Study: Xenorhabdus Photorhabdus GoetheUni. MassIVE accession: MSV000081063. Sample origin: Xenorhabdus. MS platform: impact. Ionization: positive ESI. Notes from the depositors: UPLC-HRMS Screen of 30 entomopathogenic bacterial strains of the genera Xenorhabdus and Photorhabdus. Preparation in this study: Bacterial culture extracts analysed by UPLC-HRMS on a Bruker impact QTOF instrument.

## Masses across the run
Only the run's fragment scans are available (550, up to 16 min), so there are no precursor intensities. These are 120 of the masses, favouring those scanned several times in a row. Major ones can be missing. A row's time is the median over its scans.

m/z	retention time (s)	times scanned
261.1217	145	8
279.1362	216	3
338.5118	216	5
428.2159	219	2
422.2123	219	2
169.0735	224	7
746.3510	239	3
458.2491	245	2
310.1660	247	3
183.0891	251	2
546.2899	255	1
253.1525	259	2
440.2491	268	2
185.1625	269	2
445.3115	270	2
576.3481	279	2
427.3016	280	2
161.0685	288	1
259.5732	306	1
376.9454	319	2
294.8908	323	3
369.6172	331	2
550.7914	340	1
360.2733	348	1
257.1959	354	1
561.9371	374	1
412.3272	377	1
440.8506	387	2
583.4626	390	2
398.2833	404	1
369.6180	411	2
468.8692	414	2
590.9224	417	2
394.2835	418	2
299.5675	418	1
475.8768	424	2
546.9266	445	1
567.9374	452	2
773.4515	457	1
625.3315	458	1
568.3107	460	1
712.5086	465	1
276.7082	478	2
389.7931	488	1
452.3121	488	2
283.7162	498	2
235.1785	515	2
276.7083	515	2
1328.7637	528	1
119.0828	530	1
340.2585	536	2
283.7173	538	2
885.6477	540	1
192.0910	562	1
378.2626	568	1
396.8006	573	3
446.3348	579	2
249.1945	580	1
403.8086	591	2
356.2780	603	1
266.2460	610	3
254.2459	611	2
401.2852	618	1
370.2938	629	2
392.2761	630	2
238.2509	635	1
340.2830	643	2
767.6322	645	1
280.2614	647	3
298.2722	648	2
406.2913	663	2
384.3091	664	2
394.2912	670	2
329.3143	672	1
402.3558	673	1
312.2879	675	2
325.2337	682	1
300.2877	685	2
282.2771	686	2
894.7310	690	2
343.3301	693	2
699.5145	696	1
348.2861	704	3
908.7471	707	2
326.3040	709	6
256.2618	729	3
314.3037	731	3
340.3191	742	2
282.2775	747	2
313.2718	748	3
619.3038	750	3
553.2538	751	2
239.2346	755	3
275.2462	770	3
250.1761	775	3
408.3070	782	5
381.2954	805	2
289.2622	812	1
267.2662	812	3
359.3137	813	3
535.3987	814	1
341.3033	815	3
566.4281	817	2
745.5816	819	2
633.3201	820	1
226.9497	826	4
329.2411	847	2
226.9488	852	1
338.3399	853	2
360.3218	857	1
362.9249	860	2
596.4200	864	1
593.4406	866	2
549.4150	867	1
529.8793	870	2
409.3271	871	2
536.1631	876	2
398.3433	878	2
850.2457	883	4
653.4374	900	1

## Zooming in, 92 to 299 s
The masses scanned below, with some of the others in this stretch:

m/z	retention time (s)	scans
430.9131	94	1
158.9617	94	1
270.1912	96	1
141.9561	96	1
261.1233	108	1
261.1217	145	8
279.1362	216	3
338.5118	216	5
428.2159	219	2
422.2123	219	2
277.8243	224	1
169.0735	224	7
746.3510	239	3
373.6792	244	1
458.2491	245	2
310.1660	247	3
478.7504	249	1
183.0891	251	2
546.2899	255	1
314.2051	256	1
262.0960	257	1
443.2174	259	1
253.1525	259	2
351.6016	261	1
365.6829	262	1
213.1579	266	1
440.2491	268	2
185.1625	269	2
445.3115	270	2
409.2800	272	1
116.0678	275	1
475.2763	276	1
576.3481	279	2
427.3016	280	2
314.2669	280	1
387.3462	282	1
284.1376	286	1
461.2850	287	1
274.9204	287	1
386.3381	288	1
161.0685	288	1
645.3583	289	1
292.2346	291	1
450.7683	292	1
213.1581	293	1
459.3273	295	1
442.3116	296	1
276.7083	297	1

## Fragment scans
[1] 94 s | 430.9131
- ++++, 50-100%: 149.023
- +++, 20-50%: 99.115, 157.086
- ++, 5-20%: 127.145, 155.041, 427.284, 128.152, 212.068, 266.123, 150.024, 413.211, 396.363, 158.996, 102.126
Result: Small ions: 127.145 C9H19+, 102.126 C6H16N+, 99.115 C7H15+. No formula scored well. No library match.

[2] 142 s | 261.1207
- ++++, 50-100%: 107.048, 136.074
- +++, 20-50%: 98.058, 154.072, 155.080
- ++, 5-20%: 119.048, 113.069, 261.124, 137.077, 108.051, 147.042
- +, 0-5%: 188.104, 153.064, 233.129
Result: [M+H]+ of C14H16N2O3; probably cyclo(tyrosyl-prolyl), O=C1NC(Cc2ccc(O)cc2)C(=O)N2CCCC12 or a near isomer. Estimated probability 0.87. Likely class: Carboxylic acids and derivatives.
Peak formulas, by exact mass:
98.058: C5H8NO+
107.048: C7H7O+
113.069: C5H9N2O+
119.048: C8H7O+
136.074: C8H10NO+
147.042: C9H7O2+
155.080: C7H11N2O2+

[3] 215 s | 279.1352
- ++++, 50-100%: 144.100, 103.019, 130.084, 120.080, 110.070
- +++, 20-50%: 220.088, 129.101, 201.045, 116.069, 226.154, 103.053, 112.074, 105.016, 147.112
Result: Tentative composition C11H23N2O4S+. This scan alone may not settle the call. Estimated probability 0.69.
Peak formulas, by exact mass:
103.019: C4H7OS+
103.053: C8H7+
105.016: C3H5O4+
112.074: C6H10NO+
116.069: C5H10NO2+
120.080: C8H10N+
130.084: C6H12NO2+
144.100: C7H14NO2+
147.112: C6H15N2O2+

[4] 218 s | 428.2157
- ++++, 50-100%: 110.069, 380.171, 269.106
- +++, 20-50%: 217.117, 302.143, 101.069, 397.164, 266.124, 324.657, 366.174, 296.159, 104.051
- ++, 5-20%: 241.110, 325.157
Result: Small ions: 101.069 C4H9N2O+. No formula scored well. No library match.

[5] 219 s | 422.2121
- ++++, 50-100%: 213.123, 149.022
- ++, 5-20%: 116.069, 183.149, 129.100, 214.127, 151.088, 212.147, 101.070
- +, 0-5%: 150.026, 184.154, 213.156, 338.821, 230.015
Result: Small ions: 116.069 C5H10NO2+, 101.070 C4H9N2O+. No formula scored well. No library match.

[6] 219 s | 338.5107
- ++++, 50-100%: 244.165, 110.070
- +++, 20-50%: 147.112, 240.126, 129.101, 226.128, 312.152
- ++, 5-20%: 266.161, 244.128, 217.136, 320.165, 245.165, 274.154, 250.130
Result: No formula scored well. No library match.

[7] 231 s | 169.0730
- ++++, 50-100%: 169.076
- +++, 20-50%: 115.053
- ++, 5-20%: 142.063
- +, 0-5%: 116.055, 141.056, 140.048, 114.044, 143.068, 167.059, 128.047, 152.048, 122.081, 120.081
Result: [M+H]+ of C11H8N2; best candidate, uncertain: Norharman, c1ccc2c(c1)[nH]c1cnccc12. Estimated probability 0.59. Likely class: Indoles and derivatives.
Peak formulas, by exact mass:
115.053: C9H7+
142.063: C10H8N+
169.076: precursor
Candidates for C11H8N2 [M+H]+, with the chance of each:
Norharman, c1ccc2c(c1)[nH]c1cnccc12, p=59%
5-Carboline, c1ccc2c(c1)[nH]c1ccncc12, p=5%
other, p=36%

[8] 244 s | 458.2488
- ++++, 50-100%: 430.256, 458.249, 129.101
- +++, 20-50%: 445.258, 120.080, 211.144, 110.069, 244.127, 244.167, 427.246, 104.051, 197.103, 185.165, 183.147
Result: No formula scored well. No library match.

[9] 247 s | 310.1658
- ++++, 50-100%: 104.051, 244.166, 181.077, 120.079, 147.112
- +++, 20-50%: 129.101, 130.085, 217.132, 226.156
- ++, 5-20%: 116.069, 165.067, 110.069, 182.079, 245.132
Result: Small ions: 116.069 C5H10NO2+. No formula scored well. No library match.

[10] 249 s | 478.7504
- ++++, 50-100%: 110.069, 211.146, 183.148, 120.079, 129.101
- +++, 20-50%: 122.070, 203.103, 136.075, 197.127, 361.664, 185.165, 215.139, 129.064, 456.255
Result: No formula scored well. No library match.

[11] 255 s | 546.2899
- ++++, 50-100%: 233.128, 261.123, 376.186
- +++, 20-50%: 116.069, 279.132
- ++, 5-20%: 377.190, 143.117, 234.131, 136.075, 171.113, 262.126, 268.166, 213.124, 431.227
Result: Likely formula C27H39N5O7 ([M+H]+, ion C27H40N5O7+). Estimated probability 0.98. Likely class: Polypeptides.
Peak formulas, by exact mass:
116.069: C5H10NO2+
136.075: C8H10NO+
143.117: C7H15N2O+
171.113: C8H15N2O2+
431.227: C22H31N4O5+
Candidates for C27H39N5O7 [M+H]+, with the chance of each:
CC(N)C(=O)NC(C(=O)N1CCCC1C(=O)NC(Cc1ccc(O)cc1)C(=O)N1CCCC1C(=O)O)C(C)C, p=9%
CCC(C)C(NC(=O)CN)C(=O)N1CCCC1C(=O)NC(Cc1ccc(O)cc1)C(=O)N1CCCC1C(=O)O (in silico), p=3%
other, p=88%

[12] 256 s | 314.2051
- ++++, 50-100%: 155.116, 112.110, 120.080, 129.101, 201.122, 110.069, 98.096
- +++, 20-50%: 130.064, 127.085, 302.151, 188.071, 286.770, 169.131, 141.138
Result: Tentative composition C15H28N3O4+. Estimated probability 0.59.
Peak formulas, by exact mass:
98.096: C6H12N+
110.069: C5H8N3+
112.110: C7H14N+
120.080: C8H10N+
127.085: C6H11N2O+
130.064: C9H8N+
141.138: C8H17N2+
155.116: C8H15N2O+
169.131: C9H17N2O+
201.122: C9H17N2O3+

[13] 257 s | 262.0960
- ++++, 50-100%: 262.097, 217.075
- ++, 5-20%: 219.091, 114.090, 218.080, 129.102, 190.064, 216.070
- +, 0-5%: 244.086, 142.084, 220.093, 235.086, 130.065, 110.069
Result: Likely formula C16H11N3O ([M+H]+, ion C16H12N3O+). Estimated probability 0.94.
Peak formulas, by exact mass:
190.064: C14H8N+
217.075: C15H9N2+
219.091: C15H11N2+
235.086: C15H11N2O+
244.086: C16H10N3+
262.097: precursor
Candidates for C16H11N3O [M+H]+, with the chance of each:
10H-indolo[3,2-b]quinoline-11-carboxamide, NC(=O)c1c2ccccc2nc2c1[nH]c1ccccc12, p=10%
other, p=90%

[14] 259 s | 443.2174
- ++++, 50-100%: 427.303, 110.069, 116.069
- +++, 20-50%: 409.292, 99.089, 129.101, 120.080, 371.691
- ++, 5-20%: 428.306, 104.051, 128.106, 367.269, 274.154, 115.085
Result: Small ions: 116.069 C5H10NO2+, 115.085 C5H11N2O+, 99.089 C5H11N2+. No formula scored well. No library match.

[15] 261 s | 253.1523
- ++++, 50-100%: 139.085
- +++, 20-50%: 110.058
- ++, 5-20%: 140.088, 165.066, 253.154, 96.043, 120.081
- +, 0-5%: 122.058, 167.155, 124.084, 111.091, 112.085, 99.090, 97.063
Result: Candidate ion formulas, none certain: C13H21N2O3+ 0.21. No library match.

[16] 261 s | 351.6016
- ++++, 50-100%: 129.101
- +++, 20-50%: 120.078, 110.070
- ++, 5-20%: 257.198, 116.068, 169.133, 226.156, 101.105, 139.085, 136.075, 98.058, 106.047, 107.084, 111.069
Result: Small ions: 116.068 C5H10NO2+, 106.047 C3H8NO3+, 101.105 C5H13N2+. No formula scored well. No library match.

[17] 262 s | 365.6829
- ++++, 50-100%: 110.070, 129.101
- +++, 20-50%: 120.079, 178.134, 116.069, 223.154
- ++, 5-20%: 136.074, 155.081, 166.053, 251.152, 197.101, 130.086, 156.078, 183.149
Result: Small ions: 116.069 C5H10NO2+. No formula scored well. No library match.

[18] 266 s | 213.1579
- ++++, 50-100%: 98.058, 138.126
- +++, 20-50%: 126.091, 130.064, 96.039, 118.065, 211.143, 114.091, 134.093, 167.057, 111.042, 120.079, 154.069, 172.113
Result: Tentative composition C11H21N2O2+. This scan alone may not settle the call.

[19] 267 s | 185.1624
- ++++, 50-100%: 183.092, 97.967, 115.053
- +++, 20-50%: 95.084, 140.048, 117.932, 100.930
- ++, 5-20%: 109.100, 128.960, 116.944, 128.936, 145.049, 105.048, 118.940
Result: Tentative composition C10H21N2O+. This scan alone may not settle the call. Much of the strong signal is not assigned to this ion.

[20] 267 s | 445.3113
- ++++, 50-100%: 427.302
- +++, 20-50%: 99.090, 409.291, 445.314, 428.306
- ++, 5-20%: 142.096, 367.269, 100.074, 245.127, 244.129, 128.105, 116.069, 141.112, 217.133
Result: Tentative composition C20H41N6O5+. This ion alone may not settle the call. Estimated probability 0.78.
Peak formulas, by exact mass:
99.090: C5H11N2+
100.074: C5H10NO+
116.069: C5H10NO2+
128.105: C7H14NO+
141.112: C6H13N4+
142.096: C6H12N3O+
217.133: C13H17N2O+
367.269: C19H35N4O3+
409.291: C20H37N6O3+
427.302: C20H39N6O4+
445.314: precursor

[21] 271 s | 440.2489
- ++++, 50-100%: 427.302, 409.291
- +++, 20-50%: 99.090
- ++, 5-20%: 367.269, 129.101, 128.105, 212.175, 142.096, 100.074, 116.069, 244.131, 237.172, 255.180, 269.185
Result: Composition C20H34N5O6+; not identified further. This scan alone may not settle the call. Much of the strong signal is not assigned to this ion.

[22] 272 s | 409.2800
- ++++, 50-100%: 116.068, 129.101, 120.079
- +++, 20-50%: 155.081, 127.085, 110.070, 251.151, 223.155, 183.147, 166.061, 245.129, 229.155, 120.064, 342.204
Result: Tentative composition C21H37N4O4+. This ion alone may not settle the call. Estimated probability 0.52.
Peak formulas, by exact mass:
110.070: C5H8N3+
120.064: C4H10NO3+
120.079: C8H10N+
127.085: C6H11N2O+
155.081: C7H11N2O2+
183.147: C10H19N2O+

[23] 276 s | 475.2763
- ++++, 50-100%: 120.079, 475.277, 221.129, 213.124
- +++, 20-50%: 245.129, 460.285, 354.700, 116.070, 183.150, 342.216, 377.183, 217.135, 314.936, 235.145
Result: Small ions: 116.070 C5H10NO2+. No formula scored well. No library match.

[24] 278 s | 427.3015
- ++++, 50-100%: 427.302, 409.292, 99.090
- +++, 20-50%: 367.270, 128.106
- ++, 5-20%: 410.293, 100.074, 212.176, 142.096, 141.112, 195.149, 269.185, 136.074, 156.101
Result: [M+H]+ of C20H38N6O4; probably leupeptin, CC(=O)NC(CC(C)C)C(=O)NC(CC(C)C)C(=O)NC(C=O)CCCNC(=N)N or a near isomer. Estimated probability 0.79. Likely class: Carboxylic acids and derivatives.
Peak formulas, by exact mass:
99.090: C5H11N2+
100.074: C5H10NO+
128.106: C7H14NO+
136.074: C8H10NO+
141.112: C6H13N4+
142.096: C6H12N3O+
156.101: C8H14NO2+
195.149: C11H19N2O+
367.270: C19H35N4O3+
409.292: C20H37N6O3+
427.302: precursor
Candidates for C20H38N6O4 [M+H]+, with the chance of each:
leupeptin, CC(=O)NC(CC(C)C)C(=O)NC(CC(C)C)C(=O)NC(C=O)CCCNC(=N)N, p=24%
Acetyl-leucyl-isoleucyl-argininal, CCC(C)C(NC(=O)C(CC(C)C)NC(C)=O)C(=O)NC(C=O)CCCNC(=N)N, p=3%
other, p=73%

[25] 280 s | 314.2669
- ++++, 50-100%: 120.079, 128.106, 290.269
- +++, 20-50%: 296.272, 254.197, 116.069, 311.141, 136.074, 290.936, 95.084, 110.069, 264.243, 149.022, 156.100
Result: Tentative composition C18H36NO3+.

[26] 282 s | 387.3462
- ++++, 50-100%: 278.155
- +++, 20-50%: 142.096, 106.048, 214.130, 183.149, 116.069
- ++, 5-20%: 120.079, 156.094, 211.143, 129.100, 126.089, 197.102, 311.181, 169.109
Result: Small ions: 116.069 C5H10NO2+, 106.048 C3H8NO3+. No formula scored well. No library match.

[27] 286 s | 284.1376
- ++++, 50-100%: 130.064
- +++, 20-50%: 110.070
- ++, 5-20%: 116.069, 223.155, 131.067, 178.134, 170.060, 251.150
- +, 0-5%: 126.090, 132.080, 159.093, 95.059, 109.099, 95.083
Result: Tentative: cyclo(L-Trp-L-Pro) (C16H17N3O2, [M+H]+), c1ccc2[nH]cc(CC3NC(=O)C4CCCN4C3=O)c2c1, or a close isomer. Compound class: Organic acids and derivatives > Carboxylic acids and derivatives.
Peak formulas, by exact mass:
130.064: C9H8N+
132.080: C9H10N+
170.060: C11H8NO+

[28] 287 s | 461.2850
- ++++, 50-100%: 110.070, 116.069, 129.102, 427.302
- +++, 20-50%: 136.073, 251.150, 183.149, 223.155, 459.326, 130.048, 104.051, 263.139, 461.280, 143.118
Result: Small ions: 116.069 C5H10NO2+. No formula scored well. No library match.

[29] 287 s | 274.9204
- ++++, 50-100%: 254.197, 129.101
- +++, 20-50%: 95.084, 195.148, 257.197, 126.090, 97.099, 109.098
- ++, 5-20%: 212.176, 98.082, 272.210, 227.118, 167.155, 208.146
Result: No formula scored well. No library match.

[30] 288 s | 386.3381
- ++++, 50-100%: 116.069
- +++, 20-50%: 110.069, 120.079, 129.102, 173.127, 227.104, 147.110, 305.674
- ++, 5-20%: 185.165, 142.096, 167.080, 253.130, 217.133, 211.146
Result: Small ions: 147.110 C6H15N2O2+, 116.069 C5H10NO2+. No formula scored well. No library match.

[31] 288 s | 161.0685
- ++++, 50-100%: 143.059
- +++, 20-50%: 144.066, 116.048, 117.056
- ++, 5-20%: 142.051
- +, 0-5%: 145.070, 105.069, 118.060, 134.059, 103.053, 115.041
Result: Tentative composition C7H10N2NaO+. This ion alone may not settle the call.

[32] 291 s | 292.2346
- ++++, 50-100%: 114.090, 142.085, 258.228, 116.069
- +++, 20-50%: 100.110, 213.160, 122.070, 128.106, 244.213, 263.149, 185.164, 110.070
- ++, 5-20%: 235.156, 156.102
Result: Small ions: 100.110 C6H14N+. No formula scored well. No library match.

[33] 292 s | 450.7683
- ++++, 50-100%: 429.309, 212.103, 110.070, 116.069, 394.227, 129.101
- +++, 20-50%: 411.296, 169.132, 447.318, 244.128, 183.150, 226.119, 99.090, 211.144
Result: Small ions: 116.069 C5H10NO2+, 99.090 C5H11N2+. No formula scored well. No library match.

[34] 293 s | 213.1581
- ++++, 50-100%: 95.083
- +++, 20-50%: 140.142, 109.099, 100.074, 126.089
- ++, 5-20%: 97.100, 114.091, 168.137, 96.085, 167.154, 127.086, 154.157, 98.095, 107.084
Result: Likely formula C11H20N2O2 ([M+H]+, ion C11H21N2O2+). Estimated probability 0.88. Likely class: Carboxylic acids and derivatives. This scan alone may not settle the call.
Peak formulas, by exact mass:
95.083: C7H11+
97.100: C7H13+
98.095: C6H12N+
100.074: C5H10NO+
107.084: C8H11+
109.099: C8H13+
114.091: C6H12NO+
126.089: C7H12NO+
127.086: C6H11N2O+
140.142: C9H18N+
154.157: C10H20N+
167.154: C10H19N2+
168.137: C10H18NO+
Candidates for C11H20N2O2 [M+H]+, with the chance of each:
CCCCCC(=O)NC1CCCNC1=O (in silico), p=12%
3-methyl-N-(2-oxopiperidin-3-yl)pentanamide, CCC(C)CC(=O)NC1CCCNC1=O, p=4%
2-ethyl-N-(2-oxopiperidin-3-yl)butanamide, CCC(CC)C(=O)NC1CCCNC1=O, p=4%
4-methyl-N-(2-oxopiperidin-3-yl)pentanamide, CC(C)CCC(=O)NC1CCCNC1=O, p=4%
CC(C)C(C)C(=O)NC1CCCNC1=O (in silico), p=3%
other, p=73%

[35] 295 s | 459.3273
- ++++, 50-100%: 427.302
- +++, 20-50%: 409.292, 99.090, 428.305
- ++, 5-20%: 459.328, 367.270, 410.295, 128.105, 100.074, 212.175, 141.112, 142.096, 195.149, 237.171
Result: Precursor loses CH4O to 427.302. Small ions: 99.090 C5H11N2+. Candidate ion formulas, none certain: C21H43N6O5+ 0.16. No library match.

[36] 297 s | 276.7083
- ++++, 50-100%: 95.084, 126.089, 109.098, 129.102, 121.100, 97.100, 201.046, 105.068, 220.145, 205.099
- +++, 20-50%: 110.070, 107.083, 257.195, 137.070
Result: No formula scored well. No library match.

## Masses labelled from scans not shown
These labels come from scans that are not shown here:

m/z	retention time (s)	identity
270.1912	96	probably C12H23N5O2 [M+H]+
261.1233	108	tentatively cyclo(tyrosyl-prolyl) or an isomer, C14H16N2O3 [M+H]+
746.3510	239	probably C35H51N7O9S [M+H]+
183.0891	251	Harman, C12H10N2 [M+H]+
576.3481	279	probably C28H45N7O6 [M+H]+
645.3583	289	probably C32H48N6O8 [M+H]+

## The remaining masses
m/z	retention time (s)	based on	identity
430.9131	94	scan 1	no label
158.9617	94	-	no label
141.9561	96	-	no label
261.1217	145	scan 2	likely cyclo(tyrosyl-prolyl) or an isomer, C14H16N2O3 [M+H]+
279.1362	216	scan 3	tentatively C11H23N2O4S+
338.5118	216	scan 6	no label
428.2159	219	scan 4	no label
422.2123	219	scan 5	no label
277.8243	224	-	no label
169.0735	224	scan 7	tentatively Norharman, C11H8N2 [M+H]+
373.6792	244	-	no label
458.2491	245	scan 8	no label
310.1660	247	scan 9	no label
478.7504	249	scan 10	no label
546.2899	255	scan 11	probably C27H39N5O7 [M+H]+
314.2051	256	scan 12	tentatively C15H28N3O4+
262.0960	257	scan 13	probably C16H11N3O [M+H]+
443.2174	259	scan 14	no label
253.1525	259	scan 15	no label
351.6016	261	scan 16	no label
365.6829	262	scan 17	no label
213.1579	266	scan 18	tentatively C11H21N2O2+
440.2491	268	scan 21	probably C20H34N5O6+ (the spectrum may be mixed)
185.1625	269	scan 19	tentatively C10H21N2O+ (the spectrum may be mixed)
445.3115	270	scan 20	tentatively C20H41N6O5+
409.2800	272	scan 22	tentatively C21H37N4O4+
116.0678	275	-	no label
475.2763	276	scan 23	no label
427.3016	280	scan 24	likely leupeptin or an isomer, C20H38N6O4 [M+H]+
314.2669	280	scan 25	tentatively C18H36NO3+
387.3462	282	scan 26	no label
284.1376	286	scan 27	tentatively cyclo(L-Trp-L-Pro) or an isomer, C16H17N3O2 [M+H]+
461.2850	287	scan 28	no label
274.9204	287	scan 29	no label
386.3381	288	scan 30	no label
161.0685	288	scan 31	tentatively C7H10N2NaO+
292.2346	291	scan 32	no label
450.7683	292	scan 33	no label
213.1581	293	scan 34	probably C11H20N2O2 [M+H]+
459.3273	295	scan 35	no label
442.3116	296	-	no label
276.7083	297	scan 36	no label